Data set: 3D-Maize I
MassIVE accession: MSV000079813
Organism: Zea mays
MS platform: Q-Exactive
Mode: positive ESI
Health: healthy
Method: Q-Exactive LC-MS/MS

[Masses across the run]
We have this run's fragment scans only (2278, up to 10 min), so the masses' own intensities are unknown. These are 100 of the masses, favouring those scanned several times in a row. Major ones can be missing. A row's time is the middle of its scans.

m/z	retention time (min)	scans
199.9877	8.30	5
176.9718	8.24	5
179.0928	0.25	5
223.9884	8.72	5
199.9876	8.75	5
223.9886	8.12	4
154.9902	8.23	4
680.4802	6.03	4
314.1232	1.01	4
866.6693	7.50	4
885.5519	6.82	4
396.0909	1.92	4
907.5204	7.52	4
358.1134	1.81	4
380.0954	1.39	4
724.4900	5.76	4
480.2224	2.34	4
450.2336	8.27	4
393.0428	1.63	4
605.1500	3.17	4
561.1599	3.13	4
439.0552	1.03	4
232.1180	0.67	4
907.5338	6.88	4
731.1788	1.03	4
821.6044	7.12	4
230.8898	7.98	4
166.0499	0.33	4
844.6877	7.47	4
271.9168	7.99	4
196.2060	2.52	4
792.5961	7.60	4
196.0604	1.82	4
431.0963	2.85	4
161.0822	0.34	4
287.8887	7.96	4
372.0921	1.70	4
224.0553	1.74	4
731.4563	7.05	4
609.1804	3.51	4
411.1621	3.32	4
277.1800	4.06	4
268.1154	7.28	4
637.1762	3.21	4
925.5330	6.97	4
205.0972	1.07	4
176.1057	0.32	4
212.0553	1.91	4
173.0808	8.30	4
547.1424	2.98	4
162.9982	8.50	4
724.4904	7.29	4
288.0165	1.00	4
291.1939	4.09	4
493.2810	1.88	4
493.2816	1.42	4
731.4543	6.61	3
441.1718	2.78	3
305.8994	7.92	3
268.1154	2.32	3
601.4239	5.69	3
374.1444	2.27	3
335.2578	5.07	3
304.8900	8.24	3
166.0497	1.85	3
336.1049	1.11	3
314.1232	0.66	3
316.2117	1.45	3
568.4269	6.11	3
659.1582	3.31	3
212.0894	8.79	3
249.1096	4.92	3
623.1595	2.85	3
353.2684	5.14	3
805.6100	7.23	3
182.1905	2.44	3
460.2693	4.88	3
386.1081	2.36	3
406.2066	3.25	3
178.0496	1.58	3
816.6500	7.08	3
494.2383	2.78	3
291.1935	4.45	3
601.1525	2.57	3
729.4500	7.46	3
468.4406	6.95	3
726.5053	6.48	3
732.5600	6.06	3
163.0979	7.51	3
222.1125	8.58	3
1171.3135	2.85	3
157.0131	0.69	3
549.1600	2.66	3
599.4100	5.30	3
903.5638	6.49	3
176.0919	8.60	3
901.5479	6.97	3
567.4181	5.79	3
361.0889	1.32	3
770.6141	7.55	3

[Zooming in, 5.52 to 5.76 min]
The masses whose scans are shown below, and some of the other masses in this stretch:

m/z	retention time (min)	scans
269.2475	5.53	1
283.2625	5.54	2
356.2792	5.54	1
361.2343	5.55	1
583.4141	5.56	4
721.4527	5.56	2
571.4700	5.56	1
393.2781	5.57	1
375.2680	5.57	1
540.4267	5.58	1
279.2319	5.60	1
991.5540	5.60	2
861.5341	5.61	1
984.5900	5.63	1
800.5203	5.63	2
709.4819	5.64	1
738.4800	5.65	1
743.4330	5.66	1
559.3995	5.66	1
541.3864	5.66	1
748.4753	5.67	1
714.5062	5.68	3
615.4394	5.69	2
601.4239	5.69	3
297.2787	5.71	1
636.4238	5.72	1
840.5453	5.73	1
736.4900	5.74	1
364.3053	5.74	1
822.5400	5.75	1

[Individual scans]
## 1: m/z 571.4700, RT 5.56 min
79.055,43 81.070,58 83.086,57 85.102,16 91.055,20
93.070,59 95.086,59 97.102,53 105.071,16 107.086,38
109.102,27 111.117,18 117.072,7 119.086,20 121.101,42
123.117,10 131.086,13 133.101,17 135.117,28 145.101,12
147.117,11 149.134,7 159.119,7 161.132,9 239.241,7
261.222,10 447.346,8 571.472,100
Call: Ion formula probably C37H63O4+.
Annotated peaks:
  m/z 571.472 C37H63O4+ (precursor)
  m/z 447.346 C28H47O4+
  m/z 261.222 C18H29O+
  m/z 161.132 C12H17+
  m/z 147.117 C11H15+
  m/z 145.101 C11H13+
  m/z 135.117 C10H15+
  m/z 133.101 C10H13+
  m/z 131.086 C10H11+
  m/z 123.117 C9H15+
  m/z 119.086 C9H11+
  m/z 111.117 C8H15+
  m/z 109.102 C8H13+
  m/z 107.086 C8H11+
  m/z 97.102 C7H13+
  m/z 95.086 C7H11+
  m/z 93.070 C7H9+
  m/z 91.055 C7H7+
  m/z 85.102 C6H13+
  m/z 83.086 C6H11+
  m/z 81.070 C6H9+
  m/z 79.055 C6H7+

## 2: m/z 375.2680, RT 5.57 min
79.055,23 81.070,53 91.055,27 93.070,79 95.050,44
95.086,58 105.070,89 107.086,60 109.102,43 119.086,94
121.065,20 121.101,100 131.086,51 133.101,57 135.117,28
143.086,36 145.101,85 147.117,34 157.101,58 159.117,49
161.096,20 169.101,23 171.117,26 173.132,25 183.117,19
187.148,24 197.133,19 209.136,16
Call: Ion formula probably C27H35O+. (p = 0.74).
Structure candidates, most likely first:
  13% 3-hydroxy-10'-apo-alpha-carotenal, CC(C=CC=O)=CC=CC=C(C)C=CC=C(C)C=CC1C(C)=CC(O)CC1(C)C as [M+H-H2O]+
  9% CC(C=CC=O)=CC=CC=C(C)C=CC=C(C)C=CC1C(C)=CC=CC1(C)C as [M+H]+ (in silico)
  78% none of these
Annotated peaks:
  m/z 197.133 C15H17+
  m/z 187.148 C14H19+
  m/z 183.117 C14H15+
  m/z 173.132 C13H17+
  m/z 171.117 C13H15+
  m/z 169.101 C13H13+
  m/z 161.096 C11H13O+
  m/z 159.117 C12H15+
  m/z 157.101 C12H13+
  m/z 147.117 C11H15+
  m/z 145.101 C11H13+
  m/z 143.086 C11H11+
  m/z 135.117 C10H15+
  m/z 133.101 C10H13+
  m/z 131.086 C10H11+
  m/z 121.065 C8H9O+
  m/z 119.086 C9H11+
  m/z 109.102 C8H13+
  m/z 107.086 C8H11+
  m/z 105.070 C8H9+
  m/z 95.086 C7H11+
  m/z 95.050 C6H7O+
  m/z 93.070 C7H9+
  m/z 91.055 C7H7+
  m/z 81.070 C6H9+
  m/z 79.055 C6H7+

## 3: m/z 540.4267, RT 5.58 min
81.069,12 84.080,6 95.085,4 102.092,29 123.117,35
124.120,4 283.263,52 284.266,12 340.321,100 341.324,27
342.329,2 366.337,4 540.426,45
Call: Ion C31H58NO6+, likely [M+H]+ of C31H57NO6; structure open. (p = 0.81). Class: Fatty Acyls.
Structure candidates for C31H57NO6 [M+H]+, most likely first:
  23% CCCCCCCCCCCCCCCC(=O)OCCN1C(C)(C)CC(OC(=O)CCC(=O)O)CC1(C)C (in silico)
  77% none of these
Annotated peaks:
  m/z 540.426 C31H58NO6+ (precursor)
  m/z 340.321 C21H42NO2+
  m/z 283.263 C18H35O2+
  m/z 123.117 C9H15+
  m/z 102.092 C5H12NO+
  m/z 84.080 C5H10N+
  m/z 81.069 C6H9+

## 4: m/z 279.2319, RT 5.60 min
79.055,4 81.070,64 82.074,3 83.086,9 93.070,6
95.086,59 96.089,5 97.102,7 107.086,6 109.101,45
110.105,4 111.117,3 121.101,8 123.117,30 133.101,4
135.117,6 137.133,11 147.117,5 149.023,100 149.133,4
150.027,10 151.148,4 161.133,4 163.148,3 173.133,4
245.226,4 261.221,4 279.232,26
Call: Ion formula C18H31O2+; adduct and structure open. (p = 1.00). Class: Fatty Acyls.
Annotated peaks:
  m/z 279.232 C18H31O2+ (precursor)
  m/z 261.221 C18H29O+ (loss of H2O)
  m/z 149.133 C11H17+
  m/z 147.117 C11H15+
  m/z 137.133 C10H17+
  m/z 135.117 C10H15+
  m/z 133.101 C10H13+
  m/z 123.117 C9H15+
  m/z 109.101 C8H13+
  m/z 107.086 C8H11+
  m/z 97.102 C7H13+
  m/z 95.086 C7H11+
  m/z 93.070 C7H9+
  m/z 83.086 C6H11+
  m/z 81.070 C6H9+

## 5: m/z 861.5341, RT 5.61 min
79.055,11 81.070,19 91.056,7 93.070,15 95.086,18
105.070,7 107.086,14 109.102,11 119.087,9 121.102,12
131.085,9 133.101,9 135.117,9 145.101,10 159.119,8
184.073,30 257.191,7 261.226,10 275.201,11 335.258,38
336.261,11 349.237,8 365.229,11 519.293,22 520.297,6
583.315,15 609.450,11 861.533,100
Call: By mass alone: 145.101 C11H13+, 135.117 C10H15+, 133.101 C10H13+, 131.085 C10H11+, 109.102 C8H13+, 107.086 C8H11+, 105.070 C8H9+, 95.086 C7H11+, 93.070 C7H9+, 81.070 C6H9+, 79.055 C6H7+. Formula: undetermined. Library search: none.

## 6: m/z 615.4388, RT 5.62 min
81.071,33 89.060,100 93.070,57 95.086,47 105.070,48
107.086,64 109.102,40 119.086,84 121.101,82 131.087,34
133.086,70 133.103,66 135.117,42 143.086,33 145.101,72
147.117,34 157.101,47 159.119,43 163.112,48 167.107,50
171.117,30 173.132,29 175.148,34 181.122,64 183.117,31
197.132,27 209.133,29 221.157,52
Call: Ion formula probably C41H59O4+. (p = 0.64).
Annotated peaks:
  m/z 209.133 C16H17+
  m/z 197.132 C15H17+
  m/z 183.117 C14H15+
  m/z 181.122 C11H17O2+
  m/z 175.148 C13H19+
  m/z 173.132 C13H17+
  m/z 171.117 C13H15+
  m/z 167.107 C10H15O2+
  m/z 163.112 C11H15O+
  m/z 157.101 C12H13+
  m/z 147.117 C11H15+
  m/z 145.101 C11H13+
  m/z 143.086 C11H11+
  m/z 135.117 C10H15+
  m/z 119.086 C9H11+
  m/z 109.102 C8H13+
  m/z 107.086 C8H11+
  m/z 105.070 C8H9+
  m/z 95.086 C7H11+
  m/z 93.070 C7H9+

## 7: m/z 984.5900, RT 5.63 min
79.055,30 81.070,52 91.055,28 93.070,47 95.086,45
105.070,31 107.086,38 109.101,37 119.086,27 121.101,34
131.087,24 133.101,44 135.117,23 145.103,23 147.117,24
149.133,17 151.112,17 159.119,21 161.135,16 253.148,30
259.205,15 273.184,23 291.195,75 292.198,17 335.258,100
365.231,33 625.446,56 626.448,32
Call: By mass alone: 151.112 C10H15O+, 149.133 C11H17+, 147.117 C11H15+, 135.117 C10H15+, 133.101 C10H13+, 119.086 C9H11+, 109.101 C8H13+, 107.086 C8H11+, 105.070 C8H9+, 95.086 C7H11+, 93.070 C7H9+, 91.055 C7H7+, 81.070 C6H9+, 79.055 C6H7+. Possible markers: 91.055 (benzyl or tropylium). Formula: undetermined. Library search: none.

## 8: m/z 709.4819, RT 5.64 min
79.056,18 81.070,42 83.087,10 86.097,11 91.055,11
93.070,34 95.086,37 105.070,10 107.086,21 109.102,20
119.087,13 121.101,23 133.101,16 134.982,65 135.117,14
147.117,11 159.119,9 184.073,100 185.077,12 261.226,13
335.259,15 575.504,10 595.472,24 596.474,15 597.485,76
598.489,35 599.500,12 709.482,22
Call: By mass alone: 147.117 C11H15+, 135.117 C10H15+, 133.101 C10H13+, 109.102 C8H13+, 107.086 C8H11+, 105.070 C8H9+, 95.086 C7H11+, 93.070 C7H9+, 91.055 C7H7+, 86.097 C5H12N+, 81.070 C6H9+. Formula: undetermined. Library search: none.

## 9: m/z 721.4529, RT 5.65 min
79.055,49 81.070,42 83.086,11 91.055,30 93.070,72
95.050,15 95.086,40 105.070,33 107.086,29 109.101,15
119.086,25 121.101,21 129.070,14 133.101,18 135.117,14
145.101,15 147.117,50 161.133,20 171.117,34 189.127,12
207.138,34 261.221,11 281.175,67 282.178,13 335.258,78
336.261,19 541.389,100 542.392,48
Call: Ion formula probably C40H65O11+. This ion alone may not settle the call. (p = 0.64).
Annotated peaks:
  m/z 541.389 C34H53O5+
  m/z 335.258 C21H35O3+
  m/z 281.175 C16H25O4+
  m/z 261.221 C18H29O+
  m/z 207.138 C13H19O2+
  m/z 189.127 C13H17O+
  m/z 171.117 C13H15+
  m/z 161.133 C12H17+
  m/z 147.117 C11H15+
  m/z 145.101 C11H13+
  m/z 135.117 C10H15+
  m/z 133.101 C10H13+
  m/z 129.070 C10H9+
  m/z 119.086 C9H11+
  m/z 109.101 C8H13+
  m/z 107.086 C8H11+
  m/z 105.070 C8H9+
  m/z 95.086 C7H11+
  m/z 95.050 C6H7O+
  m/z 93.070 C7H9+
  m/z 91.055 C7H7+
  m/z 83.086 C6H11+
  m/z 81.070 C6H9+
  m/z 79.055 C6H7+

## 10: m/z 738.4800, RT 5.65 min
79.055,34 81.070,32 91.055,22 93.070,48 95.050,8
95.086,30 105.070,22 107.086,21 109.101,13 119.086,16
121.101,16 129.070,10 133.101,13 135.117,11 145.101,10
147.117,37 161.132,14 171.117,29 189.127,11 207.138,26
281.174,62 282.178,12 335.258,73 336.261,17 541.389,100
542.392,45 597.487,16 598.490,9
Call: Ion formula probably C40H68NO11+. This ion alone may not settle the call. (p = 0.65).
Annotated peaks:
  m/z 597.487 C39H65O4+
  m/z 541.389 C34H53O5+
  m/z 335.258 C21H35O3+
  m/z 281.174 C16H25O4+
  m/z 207.138 C13H19O2+
  m/z 189.127 C13H17O+
  m/z 171.117 C13H15+
  m/z 161.132 C12H17+
  m/z 147.117 C11H15+
  m/z 145.101 C11H13+
  m/z 135.117 C10H15+
  m/z 133.101 C10H13+
  m/z 129.070 C10H9+
  m/z 119.086 C9H11+
  m/z 109.101 C8H13+
  m/z 107.086 C8H11+
  m/z 105.070 C8H9+
  m/z 95.086 C7H11+
  m/z 95.050 C6H7O+
  m/z 93.070 C7H9+
  m/z 91.055 C7H7+
  m/z 81.070 C6H9+
  m/z 79.055 C6H7+

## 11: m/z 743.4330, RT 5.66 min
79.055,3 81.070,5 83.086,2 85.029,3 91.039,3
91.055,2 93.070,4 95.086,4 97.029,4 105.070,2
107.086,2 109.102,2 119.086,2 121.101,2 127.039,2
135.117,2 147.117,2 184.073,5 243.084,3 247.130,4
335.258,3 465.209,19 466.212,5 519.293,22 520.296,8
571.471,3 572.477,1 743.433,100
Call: Ion formula probably C40H64NaO11+. A better scan would help confirm this. (p = 0.71).
Annotated peaks:
  m/z 743.433 C40H64NaO11+ (precursor)
  m/z 519.293 C27H44NaO8+
  m/z 465.209 C22H34NaO9+
  m/z 247.130 C13H20NaO3+
  m/z 243.084 C9H16NaO6+
  m/z 147.117 C11H15+
  m/z 135.117 C10H15+
  m/z 127.039 C6H7O3+
  m/z 119.086 C9H11+
  m/z 109.102 C8H13+
  m/z 107.086 C8H11+
  m/z 105.070 C8H9+
  m/z 97.029 C5H5O2+
  m/z 95.086 C7H11+
  m/z 93.070 C7H9+
  m/z 91.055 C7H7+
  m/z 91.039 C3H7O3+
  m/z 85.029 C4H5O2+
  m/z 83.086 C6H11+
  m/z 81.070 C6H9+
  m/z 79.055 C6H7+

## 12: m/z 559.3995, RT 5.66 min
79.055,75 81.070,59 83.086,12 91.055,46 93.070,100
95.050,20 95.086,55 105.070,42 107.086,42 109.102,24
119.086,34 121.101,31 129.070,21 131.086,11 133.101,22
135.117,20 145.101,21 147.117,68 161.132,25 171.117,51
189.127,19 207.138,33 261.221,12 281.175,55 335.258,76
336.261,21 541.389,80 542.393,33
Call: Ion formula probably C34H55O6+. (p = 0.81).
Annotated peaks:
  m/z 541.389 C34H53O5+ (loss of H2O)
  m/z 335.258 C21H35O3+
  m/z 281.175 C16H25O4+
  m/z 261.221 C18H29O+
  m/z 207.138 C13H19O2+
  m/z 189.127 C13H17O+
  m/z 171.117 C13H15+
  m/z 161.132 C12H17+
  m/z 147.117 C11H15+
  m/z 145.101 C11H13+
  m/z 135.117 C10H15+
  m/z 133.101 C10H13+
  m/z 131.086 C10H11+
  m/z 129.070 C10H9+
  m/z 119.086 C9H11+
  m/z 109.102 C8H13+
  m/z 107.086 C8H11+
  m/z 105.070 C8H9+
  m/z 95.086 C7H11+
  m/z 95.050 C6H7O+
  m/z 93.070 C7H9+
  m/z 91.055 C7H7+
  m/z 83.086 C6H11+
  m/z 81.070 C6H9+
  m/z 79.055 C6H7+

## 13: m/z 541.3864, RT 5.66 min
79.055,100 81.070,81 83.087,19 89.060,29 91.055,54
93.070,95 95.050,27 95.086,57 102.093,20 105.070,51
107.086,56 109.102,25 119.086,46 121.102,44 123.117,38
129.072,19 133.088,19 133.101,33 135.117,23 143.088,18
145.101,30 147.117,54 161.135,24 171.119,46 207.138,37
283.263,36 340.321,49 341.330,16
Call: Ion formula probably C34H53O5+.
Annotated peaks:
  m/z 283.263 C18H35O2+
  m/z 207.138 C13H19O2+
  m/z 147.117 C11H15+
  m/z 145.101 C11H13+
  m/z 135.117 C10H15+
  m/z 133.101 C10H13+
  m/z 123.117 C9H15+
  m/z 119.086 C9H11+
  m/z 109.102 C8H13+
  m/z 107.086 C8H11+
  m/z 105.070 C8H9+
  m/z 95.086 C7H11+
  m/z 95.050 C6H7O+
  m/z 93.070 C7H9+
  m/z 91.055 C7H7+
  m/z 81.070 C6H9+
  m/z 79.055 C6H7+

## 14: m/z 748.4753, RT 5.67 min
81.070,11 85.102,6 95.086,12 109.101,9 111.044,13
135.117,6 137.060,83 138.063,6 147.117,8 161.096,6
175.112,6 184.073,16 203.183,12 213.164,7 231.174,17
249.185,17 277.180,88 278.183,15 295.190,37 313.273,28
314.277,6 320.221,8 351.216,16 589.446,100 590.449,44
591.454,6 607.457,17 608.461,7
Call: Precursor loses C2H8NO4P to 607.457. By mass alone: 147.117 C11H15+, 135.117 C10H15+, 111.044 C6H7O2+, 109.101 C8H13+, 95.086 C7H11+, 85.102 C6H13+, 81.070 C6H9+. Formula: undetermined. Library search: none.

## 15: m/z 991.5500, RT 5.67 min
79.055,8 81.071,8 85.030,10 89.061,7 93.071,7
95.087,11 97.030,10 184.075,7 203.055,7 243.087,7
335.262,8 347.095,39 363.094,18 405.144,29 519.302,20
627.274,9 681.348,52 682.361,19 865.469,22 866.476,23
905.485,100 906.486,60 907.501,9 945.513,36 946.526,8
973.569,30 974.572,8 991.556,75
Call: By mass alone: 93.071 C7H9+. Formula: undetermined. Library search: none.

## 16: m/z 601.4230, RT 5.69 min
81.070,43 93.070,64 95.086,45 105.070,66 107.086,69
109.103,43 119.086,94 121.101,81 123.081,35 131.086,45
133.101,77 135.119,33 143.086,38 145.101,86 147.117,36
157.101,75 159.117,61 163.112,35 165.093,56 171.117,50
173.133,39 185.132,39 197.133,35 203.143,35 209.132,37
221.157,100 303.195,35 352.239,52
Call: Ion formula C40H57O4+; adduct and structure open. (p = 0.98). Class: Prenol lipids.
Annotated peaks:
  m/z 352.239 C24H32O2+•
  m/z 303.195 C19H27O3+
  m/z 209.132 C16H17+
  m/z 203.143 C14H19O+
  m/z 197.133 C15H17+
  m/z 185.132 C14H17+
  m/z 173.133 C13H17+
  m/z 171.117 C13H15+
  m/z 163.112 C11H15O+
  m/z 159.117 C12H15+
  m/z 157.101 C12H13+
  m/z 147.117 C11H15+
  m/z 145.101 C11H13+
  m/z 143.086 C11H11+
  m/z 133.101 C10H13+
  m/z 131.086 C10H11+
  m/z 123.081 C8H11O+
  m/z 119.086 C9H11+
  m/z 107.086 C8H11+
  m/z 105.070 C8H9+
  m/z 95.086 C7H11+
  m/z 93.070 C7H9+
  m/z 81.070 C6H9+

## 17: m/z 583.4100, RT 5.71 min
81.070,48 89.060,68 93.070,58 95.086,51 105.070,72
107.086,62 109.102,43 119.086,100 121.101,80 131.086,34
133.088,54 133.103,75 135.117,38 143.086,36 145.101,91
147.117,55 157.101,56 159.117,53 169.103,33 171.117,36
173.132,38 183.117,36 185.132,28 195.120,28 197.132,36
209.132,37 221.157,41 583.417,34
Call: By mass alone: 173.132 C13H17+, 171.117 C13H15+, 159.117 C12H15+, 157.101 C12H13+, 147.117 C11H15+, 145.101 C11H13+, 143.086 C11H11+, 135.117 C10H15+, 131.086 C10H11+, 119.086 C9H11+, 109.102 C8H13+, 107.086 C8H11+, 105.070 C8H9+, 95.086 C7H11+, 93.070 C7H9+, 89.060 C4H9O2+, 81.070 C6H9+. Possible markers: 89.060 (polyethylene glycol unit). Formula: undetermined. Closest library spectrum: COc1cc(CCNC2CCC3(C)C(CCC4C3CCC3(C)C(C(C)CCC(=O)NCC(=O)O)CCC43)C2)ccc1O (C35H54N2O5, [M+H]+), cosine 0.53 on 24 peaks; too weak to name it.

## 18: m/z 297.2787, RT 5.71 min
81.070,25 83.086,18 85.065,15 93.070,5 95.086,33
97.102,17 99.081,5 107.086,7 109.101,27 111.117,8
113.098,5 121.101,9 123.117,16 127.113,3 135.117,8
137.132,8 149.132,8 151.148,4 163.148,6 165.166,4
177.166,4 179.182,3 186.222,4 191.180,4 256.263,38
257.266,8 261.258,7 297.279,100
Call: Ion C19H37O2+, likely [M+H]+ of C19H36O2; structure open. (p = 0.83).
Annotated peaks:
  m/z 297.279 C19H37O2+ (precursor)
  m/z 261.258 C19H33+ (loss of 2 H2O)
  m/z 163.148 C12H19+
  m/z 151.148 C11H19+
  m/z 149.132 C11H17+
  m/z 137.132 C10H17+
  m/z 135.117 C10H15+
  m/z 123.117 C9H15+
  m/z 111.117 C8H15+
  m/z 109.101 C8H13+
  m/z 107.086 C8H11+
  m/z 99.081 C6H11O+
  m/z 97.102 C7H13+
  m/z 95.086 C7H11+
  m/z 93.070 C7H9+
  m/z 85.065 C5H9O+
  m/z 83.086 C6H11+
  m/z 81.070 C6H9+

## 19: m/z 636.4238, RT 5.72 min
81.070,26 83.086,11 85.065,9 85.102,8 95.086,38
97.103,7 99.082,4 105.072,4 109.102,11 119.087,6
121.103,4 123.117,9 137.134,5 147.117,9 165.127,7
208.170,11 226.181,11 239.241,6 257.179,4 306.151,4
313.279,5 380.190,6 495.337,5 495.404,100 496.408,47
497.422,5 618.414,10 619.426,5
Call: Tentatively the lipid PE 27:1;O (C32H62NO9P, [M+H]+). (p = 0.70).
Annotated peaks:
  m/z 618.414 C32H61NO8P+ (loss of H2O)
  m/z 497.422 C30H57O5+
  m/z 495.404 C30H55O5+
  m/z 226.181 C13H24NO2+
  m/z 208.170 C13H22NO+
  m/z 165.127 C11H17O+
  m/z 147.117 C11H15+
  m/z 123.117 C9H15+
  m/z 109.102 C8H13+
  m/z 95.086 C7H11+
  m/z 85.102 C6H13+
  m/z 85.065 C5H9O+
  m/z 83.086 C6H11+
  m/z 81.070 C6H9+

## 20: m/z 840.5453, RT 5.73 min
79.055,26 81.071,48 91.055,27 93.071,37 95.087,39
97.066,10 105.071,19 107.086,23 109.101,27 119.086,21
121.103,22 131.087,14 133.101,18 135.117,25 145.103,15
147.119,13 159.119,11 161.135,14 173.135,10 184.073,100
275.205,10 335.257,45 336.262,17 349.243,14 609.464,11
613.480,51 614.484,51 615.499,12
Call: By mass alone: 135.117 C10H15+, 133.101 C10H13+, 119.086 C9H11+, 109.101 C8H13+, 107.086 C8H11+, 91.055 C7H7+, 81.071 C6H9+, 79.055 C6H7+. Possible markers: 91.055 (benzyl or tropylium). Formula: undetermined. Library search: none.

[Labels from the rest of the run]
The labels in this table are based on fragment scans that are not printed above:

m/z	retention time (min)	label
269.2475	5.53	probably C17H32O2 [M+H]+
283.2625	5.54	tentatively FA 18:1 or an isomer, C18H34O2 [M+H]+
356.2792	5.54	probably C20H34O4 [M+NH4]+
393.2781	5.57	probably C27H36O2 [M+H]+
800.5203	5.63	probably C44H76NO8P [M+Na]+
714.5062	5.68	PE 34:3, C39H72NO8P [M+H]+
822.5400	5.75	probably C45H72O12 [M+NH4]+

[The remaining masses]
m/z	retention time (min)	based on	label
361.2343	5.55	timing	probably [M+Na]+ of the molecule that gives 356.2792 (C20H34O4)
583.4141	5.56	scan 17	no label
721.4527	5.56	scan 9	tentatively C40H65O11+
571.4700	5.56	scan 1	tentatively C37H63O4+
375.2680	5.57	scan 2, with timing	probably [M+H-H2O]+ of the molecule that gives 393.2781 (C27H36O2)
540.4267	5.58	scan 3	probably C31H57NO6 [M+H]+
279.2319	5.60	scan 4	C18H31O2+
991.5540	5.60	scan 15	no label
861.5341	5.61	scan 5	no label
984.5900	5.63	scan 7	no label
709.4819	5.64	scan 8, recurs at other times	no label (perhaps background, or a peak's tail)
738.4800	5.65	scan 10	tentatively C40H68NO11+
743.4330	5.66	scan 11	tentatively C40H64NaO11+
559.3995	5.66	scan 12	tentatively C34H55O6+
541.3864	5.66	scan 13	tentatively C34H53O5+
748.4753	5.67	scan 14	no label
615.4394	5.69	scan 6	tentatively C41H59O4+
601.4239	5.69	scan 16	C40H57O4+
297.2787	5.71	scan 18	probably C19H36O2 [M+H]+
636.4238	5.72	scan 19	tentatively PE 27:1;O, C32H62NO9P [M+H]+
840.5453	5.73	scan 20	no label
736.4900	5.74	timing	probably [M+Na]+ of the molecule that gives 714.5062 (PE 34:3)
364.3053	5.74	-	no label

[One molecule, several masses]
- At 5.54 min, 2 masses probably come from one molecule, C20H34O4: 356.2792 [M+NH4]+ and 361.2343 [M+Na]+.
- At 5.57 min, 2 masses probably come from one molecule, C27H36O2: 393.2781 [M+H]+ and 375.2680 [M+H-H2O]+.
- At 5.68 min, 2 masses probably come from one molecule, PE 34:3 (C39H72NO8P): 714.5062 [M+H]+ and 736.4900 [M+Na]+.